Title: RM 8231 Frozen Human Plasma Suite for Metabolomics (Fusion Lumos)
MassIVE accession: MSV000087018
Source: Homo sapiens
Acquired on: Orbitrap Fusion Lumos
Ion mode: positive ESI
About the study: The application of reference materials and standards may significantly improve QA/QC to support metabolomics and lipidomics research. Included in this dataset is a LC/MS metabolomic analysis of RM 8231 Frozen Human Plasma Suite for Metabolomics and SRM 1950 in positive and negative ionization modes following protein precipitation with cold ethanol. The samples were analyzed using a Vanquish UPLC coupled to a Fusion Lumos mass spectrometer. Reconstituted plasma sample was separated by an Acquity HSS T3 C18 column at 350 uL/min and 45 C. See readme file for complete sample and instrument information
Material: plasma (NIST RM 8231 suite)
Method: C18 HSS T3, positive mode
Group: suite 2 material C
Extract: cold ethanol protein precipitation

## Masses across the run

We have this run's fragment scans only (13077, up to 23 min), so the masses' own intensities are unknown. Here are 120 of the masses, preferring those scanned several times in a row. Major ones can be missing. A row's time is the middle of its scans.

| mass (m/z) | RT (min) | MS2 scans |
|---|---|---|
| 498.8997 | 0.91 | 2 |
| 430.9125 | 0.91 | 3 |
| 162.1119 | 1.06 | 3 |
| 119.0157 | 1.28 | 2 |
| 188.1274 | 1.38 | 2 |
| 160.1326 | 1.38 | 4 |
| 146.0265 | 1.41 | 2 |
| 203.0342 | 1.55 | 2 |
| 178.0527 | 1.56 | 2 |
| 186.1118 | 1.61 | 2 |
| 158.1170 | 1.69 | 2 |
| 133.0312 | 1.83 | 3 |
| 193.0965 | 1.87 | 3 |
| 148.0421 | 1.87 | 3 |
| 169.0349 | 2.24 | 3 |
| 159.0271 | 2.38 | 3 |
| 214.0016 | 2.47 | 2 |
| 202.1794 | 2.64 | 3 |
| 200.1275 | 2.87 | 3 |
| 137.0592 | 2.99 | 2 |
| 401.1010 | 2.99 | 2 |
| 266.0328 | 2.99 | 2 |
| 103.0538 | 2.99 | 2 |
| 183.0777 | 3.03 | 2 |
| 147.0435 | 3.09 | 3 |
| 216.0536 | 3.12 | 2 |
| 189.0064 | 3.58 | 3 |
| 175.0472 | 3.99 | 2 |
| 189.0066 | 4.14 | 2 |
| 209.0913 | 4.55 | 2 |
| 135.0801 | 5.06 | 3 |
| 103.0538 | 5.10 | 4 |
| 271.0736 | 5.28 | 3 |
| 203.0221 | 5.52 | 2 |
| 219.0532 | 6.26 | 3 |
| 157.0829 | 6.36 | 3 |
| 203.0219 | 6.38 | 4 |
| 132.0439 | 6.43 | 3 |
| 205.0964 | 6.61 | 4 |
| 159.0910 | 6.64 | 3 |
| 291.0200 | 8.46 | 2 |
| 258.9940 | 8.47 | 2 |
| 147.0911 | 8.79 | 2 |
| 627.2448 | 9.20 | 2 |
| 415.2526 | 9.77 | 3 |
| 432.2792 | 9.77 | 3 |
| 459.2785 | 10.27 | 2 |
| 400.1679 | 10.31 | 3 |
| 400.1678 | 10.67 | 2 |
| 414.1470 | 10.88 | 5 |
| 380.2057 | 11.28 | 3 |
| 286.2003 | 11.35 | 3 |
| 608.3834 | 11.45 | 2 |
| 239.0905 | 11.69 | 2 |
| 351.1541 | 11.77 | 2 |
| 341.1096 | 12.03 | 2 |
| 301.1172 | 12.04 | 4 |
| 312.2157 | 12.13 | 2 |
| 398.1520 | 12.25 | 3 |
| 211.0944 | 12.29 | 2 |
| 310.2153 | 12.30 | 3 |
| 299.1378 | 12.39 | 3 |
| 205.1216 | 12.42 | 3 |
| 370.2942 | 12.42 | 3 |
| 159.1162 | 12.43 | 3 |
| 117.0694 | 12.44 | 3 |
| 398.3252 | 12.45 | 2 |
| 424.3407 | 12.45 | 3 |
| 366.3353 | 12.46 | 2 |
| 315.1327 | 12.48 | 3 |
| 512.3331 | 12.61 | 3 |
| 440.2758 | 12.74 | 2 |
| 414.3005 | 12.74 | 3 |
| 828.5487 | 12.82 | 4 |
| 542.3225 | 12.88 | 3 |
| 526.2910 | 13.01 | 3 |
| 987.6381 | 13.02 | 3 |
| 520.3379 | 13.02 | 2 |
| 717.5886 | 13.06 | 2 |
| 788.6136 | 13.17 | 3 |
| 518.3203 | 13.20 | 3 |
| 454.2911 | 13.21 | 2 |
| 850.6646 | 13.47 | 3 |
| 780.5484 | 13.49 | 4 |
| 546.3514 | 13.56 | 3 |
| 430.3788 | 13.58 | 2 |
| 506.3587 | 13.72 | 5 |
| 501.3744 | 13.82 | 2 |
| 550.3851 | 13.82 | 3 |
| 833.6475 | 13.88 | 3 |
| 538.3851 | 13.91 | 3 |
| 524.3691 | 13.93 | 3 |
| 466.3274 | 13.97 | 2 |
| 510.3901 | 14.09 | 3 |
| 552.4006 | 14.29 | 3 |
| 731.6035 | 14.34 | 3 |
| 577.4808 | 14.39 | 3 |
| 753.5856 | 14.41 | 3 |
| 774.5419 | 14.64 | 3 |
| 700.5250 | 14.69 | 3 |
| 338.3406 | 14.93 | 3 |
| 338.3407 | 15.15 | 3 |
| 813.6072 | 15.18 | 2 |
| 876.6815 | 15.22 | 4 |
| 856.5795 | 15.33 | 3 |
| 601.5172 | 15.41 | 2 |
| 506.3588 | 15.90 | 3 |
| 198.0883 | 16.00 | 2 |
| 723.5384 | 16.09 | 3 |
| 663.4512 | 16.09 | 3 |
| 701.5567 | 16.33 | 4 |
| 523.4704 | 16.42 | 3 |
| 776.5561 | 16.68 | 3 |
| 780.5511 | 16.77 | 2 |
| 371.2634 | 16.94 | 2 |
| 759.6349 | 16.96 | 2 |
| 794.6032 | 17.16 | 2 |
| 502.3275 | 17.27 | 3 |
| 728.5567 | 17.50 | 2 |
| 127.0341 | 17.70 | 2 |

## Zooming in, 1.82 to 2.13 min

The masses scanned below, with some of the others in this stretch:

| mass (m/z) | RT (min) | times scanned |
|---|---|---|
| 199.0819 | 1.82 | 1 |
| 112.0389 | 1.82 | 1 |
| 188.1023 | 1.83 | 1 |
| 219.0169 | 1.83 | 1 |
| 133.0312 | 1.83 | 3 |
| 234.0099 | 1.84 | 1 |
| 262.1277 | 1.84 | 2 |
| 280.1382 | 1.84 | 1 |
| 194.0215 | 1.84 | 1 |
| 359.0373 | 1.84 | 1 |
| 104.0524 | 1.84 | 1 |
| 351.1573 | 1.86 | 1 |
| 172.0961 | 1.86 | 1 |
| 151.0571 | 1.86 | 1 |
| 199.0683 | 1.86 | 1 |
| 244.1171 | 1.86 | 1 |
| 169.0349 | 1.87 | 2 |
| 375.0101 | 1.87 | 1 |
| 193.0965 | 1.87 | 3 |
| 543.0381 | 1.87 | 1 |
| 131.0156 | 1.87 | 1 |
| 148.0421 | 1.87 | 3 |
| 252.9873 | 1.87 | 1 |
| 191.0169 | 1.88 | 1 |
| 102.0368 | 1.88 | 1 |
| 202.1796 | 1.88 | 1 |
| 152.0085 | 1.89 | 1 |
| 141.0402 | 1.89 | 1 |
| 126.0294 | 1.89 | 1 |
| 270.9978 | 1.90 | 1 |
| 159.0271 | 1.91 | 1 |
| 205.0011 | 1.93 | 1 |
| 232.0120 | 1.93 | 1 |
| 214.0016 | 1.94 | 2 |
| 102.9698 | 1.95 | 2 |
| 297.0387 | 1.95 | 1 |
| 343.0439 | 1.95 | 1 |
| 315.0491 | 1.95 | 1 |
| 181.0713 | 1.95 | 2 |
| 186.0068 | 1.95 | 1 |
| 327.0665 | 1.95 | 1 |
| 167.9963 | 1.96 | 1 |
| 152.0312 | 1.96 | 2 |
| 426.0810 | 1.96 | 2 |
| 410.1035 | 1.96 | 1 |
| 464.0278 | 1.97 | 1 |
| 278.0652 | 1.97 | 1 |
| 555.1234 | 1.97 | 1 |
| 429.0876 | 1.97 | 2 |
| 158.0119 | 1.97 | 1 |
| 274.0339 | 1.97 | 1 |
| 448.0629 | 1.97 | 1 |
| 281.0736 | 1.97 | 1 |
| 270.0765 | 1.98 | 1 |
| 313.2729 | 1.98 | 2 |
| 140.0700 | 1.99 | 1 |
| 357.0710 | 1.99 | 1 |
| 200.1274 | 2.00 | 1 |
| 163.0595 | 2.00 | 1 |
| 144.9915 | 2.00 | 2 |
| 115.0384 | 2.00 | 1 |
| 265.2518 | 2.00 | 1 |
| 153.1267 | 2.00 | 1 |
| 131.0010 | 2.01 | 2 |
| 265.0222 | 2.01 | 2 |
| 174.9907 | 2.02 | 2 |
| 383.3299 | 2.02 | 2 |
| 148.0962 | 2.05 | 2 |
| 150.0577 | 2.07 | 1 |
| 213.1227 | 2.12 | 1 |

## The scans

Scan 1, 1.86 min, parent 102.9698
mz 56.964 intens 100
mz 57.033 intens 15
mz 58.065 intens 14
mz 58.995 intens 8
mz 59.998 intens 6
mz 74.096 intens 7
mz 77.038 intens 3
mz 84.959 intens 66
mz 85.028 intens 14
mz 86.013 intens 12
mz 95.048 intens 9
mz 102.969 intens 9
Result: Likely calcium adduct ion: CaCH3O3+.

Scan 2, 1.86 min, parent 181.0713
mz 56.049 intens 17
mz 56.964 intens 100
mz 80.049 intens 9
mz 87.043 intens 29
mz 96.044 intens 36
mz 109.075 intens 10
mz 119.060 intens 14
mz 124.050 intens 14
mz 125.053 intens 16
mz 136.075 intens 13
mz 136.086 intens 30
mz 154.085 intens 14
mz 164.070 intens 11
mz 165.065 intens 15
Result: Composition C7H9N4O2+; not identified further. A better scan would help confirm this. Much of the strong signal is not assigned to this ion.

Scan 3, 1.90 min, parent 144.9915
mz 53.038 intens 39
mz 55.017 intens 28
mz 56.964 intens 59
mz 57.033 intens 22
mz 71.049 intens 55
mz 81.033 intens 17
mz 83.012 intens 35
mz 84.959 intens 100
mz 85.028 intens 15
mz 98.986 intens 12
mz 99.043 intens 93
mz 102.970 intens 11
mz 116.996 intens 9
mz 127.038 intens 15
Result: Precursor loses CH2O2 to 98.986. By mass alone: 83.012 C4H3O2+.

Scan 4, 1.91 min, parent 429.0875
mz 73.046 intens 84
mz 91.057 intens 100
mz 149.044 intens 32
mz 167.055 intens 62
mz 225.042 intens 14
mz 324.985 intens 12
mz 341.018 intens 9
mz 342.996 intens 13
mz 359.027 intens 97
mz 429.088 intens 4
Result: Likely siloxane background ion.

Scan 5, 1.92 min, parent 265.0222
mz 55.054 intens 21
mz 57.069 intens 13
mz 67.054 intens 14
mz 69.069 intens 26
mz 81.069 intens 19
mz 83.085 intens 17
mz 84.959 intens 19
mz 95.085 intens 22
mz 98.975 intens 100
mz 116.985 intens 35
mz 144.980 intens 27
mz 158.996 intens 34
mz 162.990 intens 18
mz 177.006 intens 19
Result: Likely calcium adduct ion: CaC7H13O8+. A better scan would help confirm this.

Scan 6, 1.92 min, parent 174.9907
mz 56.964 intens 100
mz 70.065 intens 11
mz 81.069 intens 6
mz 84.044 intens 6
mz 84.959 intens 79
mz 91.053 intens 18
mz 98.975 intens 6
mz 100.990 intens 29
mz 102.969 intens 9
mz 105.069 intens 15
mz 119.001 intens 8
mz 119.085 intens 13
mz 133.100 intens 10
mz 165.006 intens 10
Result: Likely calcium adduct ion: CaC4H7O5+. A better scan would help confirm this.

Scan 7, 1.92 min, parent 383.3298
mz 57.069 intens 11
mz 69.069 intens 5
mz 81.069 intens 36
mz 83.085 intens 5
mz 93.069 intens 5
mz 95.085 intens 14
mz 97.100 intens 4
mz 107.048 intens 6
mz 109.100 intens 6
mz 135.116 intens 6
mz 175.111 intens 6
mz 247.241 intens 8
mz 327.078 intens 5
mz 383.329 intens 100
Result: [M+H]+ of C27H42O; a weak lead is 3,5-cholestadien-7-one, CC(C)CCCC(C)C1CCC2C3C(=O)C=C4C=CCCC4(C)C3CCC12C or something close to it. Class: Steroids and steroid derivatives.
Annotated peaks: m/z 383.329 C27H43O+ (precursor) | m/z 175.111 C12H15O+ | m/z 135.116 C10H15+ | m/z 109.100 C8H13+ | m/z 107.048 C7H7O+ | m/z 97.100 C7H13+ | m/z 95.085 C7H11+ | m/z 93.069 C7H9+ | m/z 83.085 C6H11+ | m/z 81.069 C6H9+ | m/z 69.069 C5H9+ | m/z 57.069 C4H9+
Possible structures for C27H42O [M+H]+ (probability): 3,5-cholestadien-7-one, CC(C)CCCC(C)C1CCC2C3C(=O)C=C4C=CCCC4(C)C3CCC12C: 0.41 | CC(C)CCCC(C)C1CCC2C3=CC=C4CC(=O)CCC4(C)C3CCC21C: 0.20 | CC(C)CCCC(C)C1CCC2C3=CC(=O)C4CC=CCC4(C)C3CCC21C: 0.06 | something else: 0.33

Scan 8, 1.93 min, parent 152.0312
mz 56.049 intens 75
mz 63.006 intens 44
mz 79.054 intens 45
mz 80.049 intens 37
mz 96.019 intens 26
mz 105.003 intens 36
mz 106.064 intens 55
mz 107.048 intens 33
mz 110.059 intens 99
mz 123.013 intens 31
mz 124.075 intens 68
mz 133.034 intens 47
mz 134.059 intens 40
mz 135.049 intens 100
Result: Composition C5H7NNaO3+; not identified further. Another ion of the same compound would help confirm this. Much of the strong signal is not assigned to this ion.

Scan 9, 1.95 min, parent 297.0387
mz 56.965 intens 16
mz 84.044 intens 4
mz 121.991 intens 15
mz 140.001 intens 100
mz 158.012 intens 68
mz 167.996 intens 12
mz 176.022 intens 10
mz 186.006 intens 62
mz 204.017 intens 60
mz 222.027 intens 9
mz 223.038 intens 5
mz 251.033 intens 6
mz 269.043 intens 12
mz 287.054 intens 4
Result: Likely calcium adduct ion: CaC10H13N2O6+.

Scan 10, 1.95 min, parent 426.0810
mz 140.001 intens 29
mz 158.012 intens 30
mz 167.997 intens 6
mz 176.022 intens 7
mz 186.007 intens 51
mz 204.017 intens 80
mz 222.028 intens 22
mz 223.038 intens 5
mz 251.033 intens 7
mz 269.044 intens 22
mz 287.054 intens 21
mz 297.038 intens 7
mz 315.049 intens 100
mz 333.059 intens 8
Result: Likely metal adduct ion.

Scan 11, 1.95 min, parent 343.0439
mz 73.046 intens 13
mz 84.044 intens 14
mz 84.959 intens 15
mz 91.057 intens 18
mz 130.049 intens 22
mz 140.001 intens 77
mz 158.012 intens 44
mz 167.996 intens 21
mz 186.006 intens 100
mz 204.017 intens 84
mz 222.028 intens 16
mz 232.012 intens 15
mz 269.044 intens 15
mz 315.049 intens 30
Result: Precursor loses CO to 315.049, C2H2O3 to 269.044. By mass alone: 130.049 C5H8NO3+, 84.044 C4H6NO+.

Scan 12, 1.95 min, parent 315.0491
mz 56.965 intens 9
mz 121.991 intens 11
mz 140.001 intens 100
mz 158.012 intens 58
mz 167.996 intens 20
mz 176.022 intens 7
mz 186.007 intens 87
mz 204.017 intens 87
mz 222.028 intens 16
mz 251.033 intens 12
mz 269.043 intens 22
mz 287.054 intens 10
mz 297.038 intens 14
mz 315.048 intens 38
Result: Likely calcium adduct ion: CaC10H15N2O7+.

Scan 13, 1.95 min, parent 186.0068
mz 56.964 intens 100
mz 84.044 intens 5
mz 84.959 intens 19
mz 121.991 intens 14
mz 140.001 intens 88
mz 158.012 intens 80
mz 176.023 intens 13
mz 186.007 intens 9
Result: Likely calcium adduct ion: CaC5H8NO4+.

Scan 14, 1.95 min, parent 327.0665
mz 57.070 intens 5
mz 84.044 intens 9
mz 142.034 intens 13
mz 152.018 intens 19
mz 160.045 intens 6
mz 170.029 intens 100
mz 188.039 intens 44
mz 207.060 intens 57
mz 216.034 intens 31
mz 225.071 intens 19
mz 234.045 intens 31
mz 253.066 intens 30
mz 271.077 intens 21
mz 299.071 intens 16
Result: Candidate ion formulas, none certain: C10H19N2O6S2+ 0.14. Precursor loses CO to 299.071, C2H2O3 to 253.066. By mass alone: 84.044 C4H6NO+, 57.070 C4H9+.

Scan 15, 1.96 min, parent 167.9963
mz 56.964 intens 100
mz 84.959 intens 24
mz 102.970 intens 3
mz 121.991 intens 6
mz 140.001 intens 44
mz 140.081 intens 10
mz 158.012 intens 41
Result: Likely calcium adduct ion: CaC5H6NO3+.

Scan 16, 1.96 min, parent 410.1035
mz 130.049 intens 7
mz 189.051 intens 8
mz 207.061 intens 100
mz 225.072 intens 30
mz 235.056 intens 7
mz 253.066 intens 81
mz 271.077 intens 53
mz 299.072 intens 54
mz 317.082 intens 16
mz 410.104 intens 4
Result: Candidate ion formulas, none certain: C16H21NNaO10+ 0.09. By mass alone: 130.049 C5H8NO3+.

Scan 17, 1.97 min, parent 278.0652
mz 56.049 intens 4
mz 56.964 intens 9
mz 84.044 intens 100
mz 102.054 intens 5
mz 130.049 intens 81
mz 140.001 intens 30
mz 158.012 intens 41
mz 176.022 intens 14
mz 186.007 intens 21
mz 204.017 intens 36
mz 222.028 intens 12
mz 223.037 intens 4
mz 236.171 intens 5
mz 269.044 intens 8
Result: By mass alone: 130.049 C5H8NO3+, 84.044 C4H6NO+.

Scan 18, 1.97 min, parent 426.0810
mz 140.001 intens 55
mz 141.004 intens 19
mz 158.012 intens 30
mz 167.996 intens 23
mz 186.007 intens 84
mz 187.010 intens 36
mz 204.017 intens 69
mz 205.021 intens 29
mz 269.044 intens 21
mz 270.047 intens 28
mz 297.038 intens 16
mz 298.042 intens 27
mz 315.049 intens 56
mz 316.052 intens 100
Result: Candidate ion formulas, none certain: C13H22N3O9P2+ 0.11. Precursor loses C5H7NO3 to 297.038.

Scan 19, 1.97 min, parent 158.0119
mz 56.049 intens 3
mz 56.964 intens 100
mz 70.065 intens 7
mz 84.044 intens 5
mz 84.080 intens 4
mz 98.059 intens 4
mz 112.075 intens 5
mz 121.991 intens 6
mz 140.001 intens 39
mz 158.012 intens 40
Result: Likely calcium adduct ion: CaC4H8NO3+.

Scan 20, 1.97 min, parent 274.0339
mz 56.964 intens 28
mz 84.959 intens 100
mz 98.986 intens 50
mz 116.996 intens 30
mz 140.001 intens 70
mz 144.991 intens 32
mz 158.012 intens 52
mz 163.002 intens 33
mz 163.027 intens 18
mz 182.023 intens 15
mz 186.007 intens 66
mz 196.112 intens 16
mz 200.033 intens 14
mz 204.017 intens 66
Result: Likely calcium adduct ion: CaC7H12N3O6+.

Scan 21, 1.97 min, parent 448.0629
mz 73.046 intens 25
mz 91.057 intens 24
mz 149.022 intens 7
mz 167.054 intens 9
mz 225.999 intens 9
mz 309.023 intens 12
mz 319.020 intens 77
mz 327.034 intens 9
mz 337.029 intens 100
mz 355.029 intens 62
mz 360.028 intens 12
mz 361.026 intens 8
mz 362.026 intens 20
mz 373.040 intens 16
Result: Precursor loses C5H7NO3 to 319.020.

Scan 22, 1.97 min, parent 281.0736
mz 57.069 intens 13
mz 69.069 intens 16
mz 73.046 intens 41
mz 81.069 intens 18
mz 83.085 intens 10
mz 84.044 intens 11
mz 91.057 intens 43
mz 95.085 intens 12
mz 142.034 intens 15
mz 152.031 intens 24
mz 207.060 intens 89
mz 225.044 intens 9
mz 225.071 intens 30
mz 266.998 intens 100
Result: Precursor loses C5H7NO3 to 152.031. By mass alone: 84.044 C4H6NO+, 81.069 C6H9+, 69.069 C5H9+, 57.069 C4H9+.

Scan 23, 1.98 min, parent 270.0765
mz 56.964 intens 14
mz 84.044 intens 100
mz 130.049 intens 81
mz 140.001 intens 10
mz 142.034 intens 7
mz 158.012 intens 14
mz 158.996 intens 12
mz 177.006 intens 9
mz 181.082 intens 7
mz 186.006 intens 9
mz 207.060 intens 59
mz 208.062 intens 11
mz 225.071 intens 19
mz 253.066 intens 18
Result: By mass alone: 130.049 C5H8NO3+, 84.044 C4H6NO+.

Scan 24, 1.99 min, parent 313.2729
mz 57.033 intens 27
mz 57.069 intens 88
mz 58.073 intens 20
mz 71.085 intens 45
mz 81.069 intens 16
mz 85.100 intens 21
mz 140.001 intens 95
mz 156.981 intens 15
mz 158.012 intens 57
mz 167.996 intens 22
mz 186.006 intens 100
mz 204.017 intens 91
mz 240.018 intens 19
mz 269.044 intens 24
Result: Best ion formula, uncertain: C19H37O3+. Much of the strong signal is not assigned to this ion.

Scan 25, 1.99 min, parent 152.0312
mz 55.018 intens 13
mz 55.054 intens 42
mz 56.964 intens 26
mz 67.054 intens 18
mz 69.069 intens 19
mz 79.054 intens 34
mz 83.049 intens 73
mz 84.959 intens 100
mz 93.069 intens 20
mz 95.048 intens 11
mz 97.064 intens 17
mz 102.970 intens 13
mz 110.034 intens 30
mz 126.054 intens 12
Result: Composition C5H7NNaO3+; not identified further. Another ion of the same compound would help confirm this. Much of the strong signal is not assigned to this ion.

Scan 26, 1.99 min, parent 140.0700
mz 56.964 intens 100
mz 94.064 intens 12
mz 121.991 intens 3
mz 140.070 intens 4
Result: C7H10NO2+; most likely C7H9NO2 as [M+H]+. No structure assigned. Much of the strong signal is not assigned to this ion.

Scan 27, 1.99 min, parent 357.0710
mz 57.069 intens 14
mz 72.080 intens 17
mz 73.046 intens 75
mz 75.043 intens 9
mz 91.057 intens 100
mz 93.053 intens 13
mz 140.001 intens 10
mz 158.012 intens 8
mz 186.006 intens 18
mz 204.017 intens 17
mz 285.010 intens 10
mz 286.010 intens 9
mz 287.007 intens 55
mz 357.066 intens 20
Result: By mass alone: 75.043 C3H7O2+, 72.080 C4H10N+, 57.069 C4H9+.

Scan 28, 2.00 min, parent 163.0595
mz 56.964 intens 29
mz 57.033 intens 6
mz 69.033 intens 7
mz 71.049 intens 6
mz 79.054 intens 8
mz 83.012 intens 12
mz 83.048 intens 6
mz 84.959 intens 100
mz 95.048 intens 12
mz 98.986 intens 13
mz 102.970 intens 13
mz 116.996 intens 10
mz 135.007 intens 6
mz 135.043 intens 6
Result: Best ion formula, uncertain: C6H11O5+. Much of the strong signal is not assigned to this ion.

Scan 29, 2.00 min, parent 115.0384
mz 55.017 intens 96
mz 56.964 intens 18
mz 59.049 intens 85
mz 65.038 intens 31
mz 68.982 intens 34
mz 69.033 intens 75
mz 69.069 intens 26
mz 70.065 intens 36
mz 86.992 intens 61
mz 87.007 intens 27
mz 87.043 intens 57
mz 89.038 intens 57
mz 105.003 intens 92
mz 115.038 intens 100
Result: Precursor loses CO to 87.043, C2H4 to 87.007, CH2O2 to 69.033, C2H4O2 to 55.017. By mass alone: 87.043 C4H7O2+, 87.007 C3H3O3+, 69.033 C4H5O+, 65.038 C5H5+, 59.049 C3H7O+, 55.017 C3H3O+.

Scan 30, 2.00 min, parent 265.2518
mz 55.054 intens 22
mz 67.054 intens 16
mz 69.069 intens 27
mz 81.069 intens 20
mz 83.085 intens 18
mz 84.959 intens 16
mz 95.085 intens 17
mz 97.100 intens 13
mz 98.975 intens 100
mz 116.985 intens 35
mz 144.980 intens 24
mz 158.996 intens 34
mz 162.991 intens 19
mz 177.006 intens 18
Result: Composition C18H33O+; not identified further. Much of the strong signal is not assigned to this ion.

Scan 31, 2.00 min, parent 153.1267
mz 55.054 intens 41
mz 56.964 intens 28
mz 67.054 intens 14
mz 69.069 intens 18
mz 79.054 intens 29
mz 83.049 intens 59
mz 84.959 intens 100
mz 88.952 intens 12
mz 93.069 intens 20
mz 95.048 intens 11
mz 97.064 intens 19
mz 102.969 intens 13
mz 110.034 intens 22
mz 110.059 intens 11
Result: C10H17O+; most likely C10H16O as [M+H]+. No structure assigned.
Annotated peaks: m/z 97.064 C6H9O+ (C4H8 lost) | m/z 95.048 C6H7O+ (C4H10 lost) | m/z 93.069 C7H9+ (C3H8O lost) | m/z 83.049 C5H7O+ (C5H10 lost) | m/z 79.054 C6H7+ (C4H10O lost) | m/z 69.069 C5H9+ (C5H8O lost) | m/z 67.054 C5H7+ (C5H10O lost) | m/z 55.054 C4H7+ (C6H10O lost)
Possible structures for C10H16O [M+H]+ (probability): 2,4-Decadienal, CCCCCC=CC=CC=O: 0.25 | dec-1-en-4-yn-3-ol, C=CC(O)C#CCCCCC: 0.05 | something else: 0.70

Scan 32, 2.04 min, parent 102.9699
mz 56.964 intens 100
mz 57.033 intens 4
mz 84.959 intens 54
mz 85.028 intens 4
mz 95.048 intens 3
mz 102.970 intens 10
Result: Likely calcium adduct ion: CaCH3O3+.

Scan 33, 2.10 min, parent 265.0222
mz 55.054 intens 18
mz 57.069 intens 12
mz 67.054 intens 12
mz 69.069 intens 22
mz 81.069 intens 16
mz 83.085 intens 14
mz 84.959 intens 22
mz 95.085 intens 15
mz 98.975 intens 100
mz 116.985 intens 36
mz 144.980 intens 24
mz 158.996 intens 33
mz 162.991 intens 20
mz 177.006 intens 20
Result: Likely calcium adduct ion: CaC7H13O8+. A better scan would help confirm this.

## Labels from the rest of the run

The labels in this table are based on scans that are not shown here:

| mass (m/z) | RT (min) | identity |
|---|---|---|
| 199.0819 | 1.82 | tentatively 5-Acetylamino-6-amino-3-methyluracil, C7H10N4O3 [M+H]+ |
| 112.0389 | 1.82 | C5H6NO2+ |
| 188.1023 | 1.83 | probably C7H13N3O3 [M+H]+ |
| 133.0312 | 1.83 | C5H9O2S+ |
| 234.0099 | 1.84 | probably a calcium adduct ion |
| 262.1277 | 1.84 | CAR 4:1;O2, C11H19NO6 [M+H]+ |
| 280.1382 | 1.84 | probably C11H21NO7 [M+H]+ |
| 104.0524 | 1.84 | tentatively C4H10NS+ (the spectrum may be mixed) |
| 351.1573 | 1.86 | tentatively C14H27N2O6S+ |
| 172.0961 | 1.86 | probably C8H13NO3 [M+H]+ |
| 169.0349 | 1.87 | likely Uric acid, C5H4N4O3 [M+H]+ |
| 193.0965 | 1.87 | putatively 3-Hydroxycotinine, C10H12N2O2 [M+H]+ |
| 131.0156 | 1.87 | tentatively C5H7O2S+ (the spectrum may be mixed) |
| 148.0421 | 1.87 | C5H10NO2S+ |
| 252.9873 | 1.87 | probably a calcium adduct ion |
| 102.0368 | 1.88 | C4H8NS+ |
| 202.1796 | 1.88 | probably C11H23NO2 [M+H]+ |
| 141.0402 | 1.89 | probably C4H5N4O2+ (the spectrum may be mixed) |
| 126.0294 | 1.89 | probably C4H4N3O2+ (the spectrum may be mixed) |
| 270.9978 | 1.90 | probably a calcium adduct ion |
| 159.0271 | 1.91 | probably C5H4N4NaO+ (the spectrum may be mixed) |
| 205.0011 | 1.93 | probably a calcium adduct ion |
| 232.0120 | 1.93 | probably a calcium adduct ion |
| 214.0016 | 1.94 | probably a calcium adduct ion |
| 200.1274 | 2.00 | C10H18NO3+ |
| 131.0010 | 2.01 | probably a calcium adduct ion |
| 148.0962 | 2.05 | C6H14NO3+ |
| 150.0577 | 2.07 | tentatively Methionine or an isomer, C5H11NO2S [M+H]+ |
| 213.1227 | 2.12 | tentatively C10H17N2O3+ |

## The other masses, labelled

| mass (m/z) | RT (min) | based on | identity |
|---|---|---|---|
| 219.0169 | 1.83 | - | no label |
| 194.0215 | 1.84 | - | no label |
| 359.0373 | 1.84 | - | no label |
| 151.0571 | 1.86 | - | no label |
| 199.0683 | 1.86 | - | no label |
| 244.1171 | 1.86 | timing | probably [M+H-2H2O]+ of the molecule that gives 280.1382 (C11H21NO7) |
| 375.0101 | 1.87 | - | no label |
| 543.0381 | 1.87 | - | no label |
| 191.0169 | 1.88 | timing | probably [M+Na]+ of the molecule that gives 169.0349 (likely Uric acid) |
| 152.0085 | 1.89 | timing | probably [M+H-NH3]+ of the molecule that gives 169.0349 (likely Uric acid) |
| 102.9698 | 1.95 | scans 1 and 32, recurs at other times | probably a calcium adduct ion (perhaps background, or a peak's tail) |
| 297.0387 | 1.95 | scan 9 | probably a calcium adduct ion |
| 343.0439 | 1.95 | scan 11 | no label |
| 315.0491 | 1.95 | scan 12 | probably a calcium adduct ion |
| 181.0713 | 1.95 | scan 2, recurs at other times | probably C7H9N4O2+ (the spectrum may be mixed) (perhaps background, or a peak's tail) |
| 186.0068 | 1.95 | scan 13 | probably a calcium adduct ion |
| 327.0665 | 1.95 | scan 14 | no label |
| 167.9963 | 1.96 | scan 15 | probably a calcium adduct ion |
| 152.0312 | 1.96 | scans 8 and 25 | probably C5H7NNaO3+ (the spectrum may be mixed) |
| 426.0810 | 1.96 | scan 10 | probably a metal adduct ion |
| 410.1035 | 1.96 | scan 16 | no label |
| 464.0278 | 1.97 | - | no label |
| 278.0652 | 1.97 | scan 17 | no label |
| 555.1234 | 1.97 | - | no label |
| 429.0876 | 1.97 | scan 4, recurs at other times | probably a siloxane background ion (perhaps background, or a peak's tail) |
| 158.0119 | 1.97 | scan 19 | probably a calcium adduct ion |
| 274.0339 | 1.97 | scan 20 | probably a calcium adduct ion |
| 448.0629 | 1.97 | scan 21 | no label |
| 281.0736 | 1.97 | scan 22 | no label |
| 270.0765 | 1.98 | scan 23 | no label |
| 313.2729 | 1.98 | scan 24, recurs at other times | tentatively C19H37O3+ (the spectrum may be mixed) (perhaps background, or a peak's tail) |
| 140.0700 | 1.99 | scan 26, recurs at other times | probably C7H9NO2 [M+H]+ (the spectrum may be mixed) (perhaps background, or a peak's tail) |
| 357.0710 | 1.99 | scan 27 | no label |
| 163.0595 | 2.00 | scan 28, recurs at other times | tentatively C6H11O5+ (the spectrum may be mixed) (perhaps background, or a peak's tail) |
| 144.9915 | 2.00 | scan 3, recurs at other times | no label (perhaps background, or a peak's tail) |
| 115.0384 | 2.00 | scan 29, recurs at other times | no label (perhaps background, or a peak's tail) |
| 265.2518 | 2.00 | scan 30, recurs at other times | probably C18H33O+ (the spectrum may be mixed) (perhaps background, or a peak's tail) |
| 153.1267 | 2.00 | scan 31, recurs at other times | probably C10H16O [M+H]+ (perhaps background, or a peak's tail) |
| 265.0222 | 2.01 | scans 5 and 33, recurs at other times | probably a calcium adduct ion (perhaps background, or a peak's tail) |
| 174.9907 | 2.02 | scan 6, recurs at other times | probably a calcium adduct ion (perhaps background, or a peak's tail) |
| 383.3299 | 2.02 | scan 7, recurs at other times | tentatively 3,5-cholestadien-7-one or an isomer, C27H42O [M+H]+ (perhaps background, or a peak's tail) |

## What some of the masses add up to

- At 1.84 min, 2 masses probably come from one molecule, C11H21NO7: 280.1382 [M+H]+ and 244.1171 [M+H-2H2O]+.
- At 1.87 min, 3 masses probably come from one molecule, likely Uric acid (C5H4N4O3): 169.0349 [M+H]+, 191.0169 [M+Na]+ and 152.0085 [M+H-NH3]+.